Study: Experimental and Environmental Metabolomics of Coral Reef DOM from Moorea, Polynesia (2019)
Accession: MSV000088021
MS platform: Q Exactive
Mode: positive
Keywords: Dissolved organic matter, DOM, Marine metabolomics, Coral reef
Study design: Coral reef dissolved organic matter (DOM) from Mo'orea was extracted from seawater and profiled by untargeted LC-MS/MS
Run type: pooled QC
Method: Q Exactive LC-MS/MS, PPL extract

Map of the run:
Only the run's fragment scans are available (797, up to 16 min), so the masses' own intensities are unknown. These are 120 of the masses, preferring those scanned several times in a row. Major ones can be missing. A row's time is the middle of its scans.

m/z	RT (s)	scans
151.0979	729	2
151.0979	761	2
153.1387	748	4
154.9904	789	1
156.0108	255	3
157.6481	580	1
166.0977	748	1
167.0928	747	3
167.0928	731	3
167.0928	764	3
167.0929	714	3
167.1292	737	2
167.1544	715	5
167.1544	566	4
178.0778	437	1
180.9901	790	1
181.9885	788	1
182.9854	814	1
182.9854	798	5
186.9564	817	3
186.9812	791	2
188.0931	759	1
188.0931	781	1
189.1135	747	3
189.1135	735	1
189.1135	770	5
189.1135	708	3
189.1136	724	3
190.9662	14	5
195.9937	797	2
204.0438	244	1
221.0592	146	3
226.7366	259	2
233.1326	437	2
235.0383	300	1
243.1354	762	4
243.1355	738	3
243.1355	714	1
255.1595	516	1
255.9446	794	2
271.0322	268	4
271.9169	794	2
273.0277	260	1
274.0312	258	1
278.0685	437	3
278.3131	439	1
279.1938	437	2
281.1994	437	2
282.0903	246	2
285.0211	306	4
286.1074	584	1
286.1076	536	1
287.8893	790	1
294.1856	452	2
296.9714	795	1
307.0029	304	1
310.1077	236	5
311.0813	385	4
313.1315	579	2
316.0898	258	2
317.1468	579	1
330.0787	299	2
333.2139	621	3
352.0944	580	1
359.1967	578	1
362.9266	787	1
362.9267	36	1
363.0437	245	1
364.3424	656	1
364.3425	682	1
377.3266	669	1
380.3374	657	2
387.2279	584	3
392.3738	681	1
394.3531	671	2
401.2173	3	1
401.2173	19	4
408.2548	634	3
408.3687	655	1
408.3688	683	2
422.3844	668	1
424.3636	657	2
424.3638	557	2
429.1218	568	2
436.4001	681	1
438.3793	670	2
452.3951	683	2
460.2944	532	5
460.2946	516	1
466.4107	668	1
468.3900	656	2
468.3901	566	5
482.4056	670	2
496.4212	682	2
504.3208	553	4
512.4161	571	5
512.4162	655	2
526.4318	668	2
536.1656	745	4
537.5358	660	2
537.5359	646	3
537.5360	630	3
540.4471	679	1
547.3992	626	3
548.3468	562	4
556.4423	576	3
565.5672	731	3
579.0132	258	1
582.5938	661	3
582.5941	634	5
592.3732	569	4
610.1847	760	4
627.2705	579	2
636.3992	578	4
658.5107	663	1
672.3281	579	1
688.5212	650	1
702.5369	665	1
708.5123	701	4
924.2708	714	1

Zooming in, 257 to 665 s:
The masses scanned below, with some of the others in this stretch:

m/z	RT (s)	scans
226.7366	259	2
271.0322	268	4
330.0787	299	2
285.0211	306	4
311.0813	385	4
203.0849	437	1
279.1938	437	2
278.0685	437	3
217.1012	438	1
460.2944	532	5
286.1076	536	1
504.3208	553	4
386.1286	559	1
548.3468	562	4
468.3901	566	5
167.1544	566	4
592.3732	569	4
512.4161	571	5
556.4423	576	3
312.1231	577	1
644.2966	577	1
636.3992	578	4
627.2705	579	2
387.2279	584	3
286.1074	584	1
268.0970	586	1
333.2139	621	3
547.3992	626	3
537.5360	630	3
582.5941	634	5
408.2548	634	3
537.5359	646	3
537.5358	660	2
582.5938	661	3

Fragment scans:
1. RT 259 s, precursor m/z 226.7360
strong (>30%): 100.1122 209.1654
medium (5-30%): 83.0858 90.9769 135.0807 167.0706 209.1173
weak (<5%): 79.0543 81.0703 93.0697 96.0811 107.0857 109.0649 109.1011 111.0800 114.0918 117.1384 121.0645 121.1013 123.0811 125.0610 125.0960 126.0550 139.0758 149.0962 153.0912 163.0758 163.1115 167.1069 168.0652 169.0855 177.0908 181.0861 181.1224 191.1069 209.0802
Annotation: No annotation.

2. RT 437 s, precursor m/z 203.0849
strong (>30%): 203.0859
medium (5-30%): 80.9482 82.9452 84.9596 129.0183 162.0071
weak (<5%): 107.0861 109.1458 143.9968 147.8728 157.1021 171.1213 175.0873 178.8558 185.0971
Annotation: Fragments with one fitting formula: 107.0861 C8H11+.

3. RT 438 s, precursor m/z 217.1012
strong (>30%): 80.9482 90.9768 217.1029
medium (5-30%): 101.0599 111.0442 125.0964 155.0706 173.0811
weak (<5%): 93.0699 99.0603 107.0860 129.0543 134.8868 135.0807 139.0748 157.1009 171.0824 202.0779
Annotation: Fragments with one fitting formula: 125.0964 C8H13O+, 111.0442 C6H7O2+, 101.0599 C5H9O2+.

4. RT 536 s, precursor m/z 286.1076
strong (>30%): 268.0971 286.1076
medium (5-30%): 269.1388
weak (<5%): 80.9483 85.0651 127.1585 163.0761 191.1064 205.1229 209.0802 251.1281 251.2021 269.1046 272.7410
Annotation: Ion C16H16NO4+, likely [M+H]+ of C16H15NO4; structure open. (p = 0.93).
Peak assignments:
268.0971 C16H14NO3+ loss of H2O
286.1076 precursor
Ranked candidates for C16H15NO4 [M+H]+:
Coumarin 343, O=C(O)c1cc2cc3c4c(c2oc1=O)CCCN4CCC3 (0.37)
other (0.63)

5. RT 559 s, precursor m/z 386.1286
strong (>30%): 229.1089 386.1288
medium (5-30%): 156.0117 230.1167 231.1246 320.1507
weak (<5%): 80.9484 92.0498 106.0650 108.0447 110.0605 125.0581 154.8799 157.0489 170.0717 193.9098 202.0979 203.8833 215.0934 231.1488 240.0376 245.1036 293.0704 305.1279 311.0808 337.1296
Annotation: Level 3: related to the [M+H]+ ion of Sulfapyrazole, Cc1cc(NS(=O)(=O)c2ccc(N)cc2)n(-c2ccccc2)n1, with +C2H3NO (+57.0215 Da). Formula C18H19N5O3S, [M+H]+. The scaffold is a hypothesis.
Peak assignments:
92.0498 C6H6N+
106.0650 C7H8N+
108.0447 C6H6NO+
110.0605 C6H8NO+
156.0117 C6H6NO2S+
202.0979 C11H12N3O+ loss of C7H8N2O2S
215.0934 C11H11N4O+ loss of C7H9NO2S
229.1089 C12H13N4O+ loss of C6H7NO2S
230.1167 C12H14N4O+•
231.1246 C12H15N4O+ loss of C6H5NO2S
293.0704 C12H13N4O3S+ loss of C6H7N
386.1288 precursor

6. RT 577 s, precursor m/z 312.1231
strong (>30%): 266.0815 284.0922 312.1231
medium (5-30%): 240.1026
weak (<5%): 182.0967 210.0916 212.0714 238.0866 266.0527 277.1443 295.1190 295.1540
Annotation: The ion is C18H18NO4+. (p = 1.00).
Peak assignments:
240.1026 C15H14NO2+ loss of C3H4O2
266.0815 C16H12NO3+ loss of C2H6O
284.0922 C16H14NO4+ loss of C2H4
312.1231 precursor

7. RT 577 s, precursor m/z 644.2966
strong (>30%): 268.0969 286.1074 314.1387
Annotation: The ion is C36H42N3O8+. Another ion of the same compound would help confirm this. (p = 0.90).
Peak assignments:
268.0969 C16H14NO3+
286.1074 C16H16NO4+
314.1387 C18H20NO4+

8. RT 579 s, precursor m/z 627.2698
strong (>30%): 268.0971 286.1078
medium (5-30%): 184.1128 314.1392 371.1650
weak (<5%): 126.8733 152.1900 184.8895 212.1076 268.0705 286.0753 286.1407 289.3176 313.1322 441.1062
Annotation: The ion is C36H39N2O8+. (p = 0.99). Likely class: Coumarins and derivatives.
Peak assignments:
184.1128 C13H14N+
212.1076 C14H14NO+
268.0971 C16H14NO3+
286.1078 C16H16NO4+
314.1392 C18H20NO4+
371.1650 C25H23O3+

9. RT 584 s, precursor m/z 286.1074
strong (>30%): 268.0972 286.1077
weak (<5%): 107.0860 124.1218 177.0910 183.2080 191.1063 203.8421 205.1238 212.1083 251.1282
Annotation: The ion is C16H16NO4+. (p = 0.95).
Peak assignments:
268.0972 C16H14NO3+ loss of H2O
286.1077 precursor

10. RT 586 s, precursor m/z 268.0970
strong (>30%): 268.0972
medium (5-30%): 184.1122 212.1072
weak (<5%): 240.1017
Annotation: The ion is C16H14NO3+. (p = 1.00). Likely class: Coumarins and derivatives.
Peak assignments:
184.1122 C13H14N+ loss of C3O3
212.1072 C14H14NO+ loss of C2O2
240.1017 C15H14NO2+ loss of CO
268.0972 precursor

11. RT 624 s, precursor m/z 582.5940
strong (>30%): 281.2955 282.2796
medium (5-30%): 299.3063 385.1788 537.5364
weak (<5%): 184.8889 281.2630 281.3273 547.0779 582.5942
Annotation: Ion C36H76N3O2+, likely [M+NH4]+ of C36H72N2O2; structure open. (p = 0.76).
Peak assignments:
281.2955 C18H37N2+
282.2796 C18H36NO+
299.3063 C18H39N2O+
537.5364 C34H69N2O2+ loss of C2H7N
582.5942 precursor
Ranked candidates for C36H72N2O2 [M+NH4]+:
N-[2-(hexadecanoylamino)ethyl]octadecanamide, CCCCCCCCCCCCCCCCCC(=O)NCCNC(=O)CCCCCCCCCCCCCCC (0.62)
other (0.38)

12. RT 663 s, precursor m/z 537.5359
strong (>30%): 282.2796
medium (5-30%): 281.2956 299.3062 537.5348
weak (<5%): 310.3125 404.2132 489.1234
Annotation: The ion is C34H69N2O2+. (p = 1.00).
Peak assignments:
281.2956 C18H37N2+
282.2796 C18H36NO+
299.3062 C18H39N2O+
537.5348 precursor

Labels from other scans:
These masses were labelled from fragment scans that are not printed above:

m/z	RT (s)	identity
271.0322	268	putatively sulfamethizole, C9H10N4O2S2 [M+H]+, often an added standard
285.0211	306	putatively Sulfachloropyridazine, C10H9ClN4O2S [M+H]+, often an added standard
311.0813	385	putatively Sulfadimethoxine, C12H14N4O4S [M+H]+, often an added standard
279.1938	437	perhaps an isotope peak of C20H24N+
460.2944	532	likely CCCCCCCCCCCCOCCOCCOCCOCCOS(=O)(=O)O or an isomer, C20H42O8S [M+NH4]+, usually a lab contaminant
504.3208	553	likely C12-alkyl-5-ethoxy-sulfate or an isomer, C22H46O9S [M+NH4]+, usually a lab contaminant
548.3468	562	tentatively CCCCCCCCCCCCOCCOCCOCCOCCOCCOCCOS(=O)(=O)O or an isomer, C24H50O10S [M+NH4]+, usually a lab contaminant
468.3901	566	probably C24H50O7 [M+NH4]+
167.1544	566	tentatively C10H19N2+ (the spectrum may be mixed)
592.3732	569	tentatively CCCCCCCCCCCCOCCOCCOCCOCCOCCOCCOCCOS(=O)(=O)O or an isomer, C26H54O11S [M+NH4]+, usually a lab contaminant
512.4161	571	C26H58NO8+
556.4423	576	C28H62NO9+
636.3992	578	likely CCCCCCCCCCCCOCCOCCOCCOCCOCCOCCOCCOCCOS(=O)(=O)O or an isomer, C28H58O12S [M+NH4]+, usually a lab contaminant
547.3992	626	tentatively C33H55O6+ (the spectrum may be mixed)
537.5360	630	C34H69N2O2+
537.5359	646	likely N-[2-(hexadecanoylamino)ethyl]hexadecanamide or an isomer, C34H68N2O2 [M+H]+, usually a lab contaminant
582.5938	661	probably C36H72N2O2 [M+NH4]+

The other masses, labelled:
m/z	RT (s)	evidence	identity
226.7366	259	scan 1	no label
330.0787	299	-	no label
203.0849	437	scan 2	no label
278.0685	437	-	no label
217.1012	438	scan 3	no label
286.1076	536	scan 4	probably C16H15NO4 [M+H]+
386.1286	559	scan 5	probably C18H19N5O3S [M+H]+
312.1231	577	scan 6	C18H18NO4+
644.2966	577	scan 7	probably C36H42N3O8+
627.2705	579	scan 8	C36H39N2O8+
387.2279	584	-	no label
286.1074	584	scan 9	C16H16NO4+
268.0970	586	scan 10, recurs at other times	C16H14NO3+ (perhaps background, or a peak's tail)
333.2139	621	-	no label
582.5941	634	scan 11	probably C36H72N2O2 [M+NH4]+
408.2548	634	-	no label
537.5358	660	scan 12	C34H69N2O2+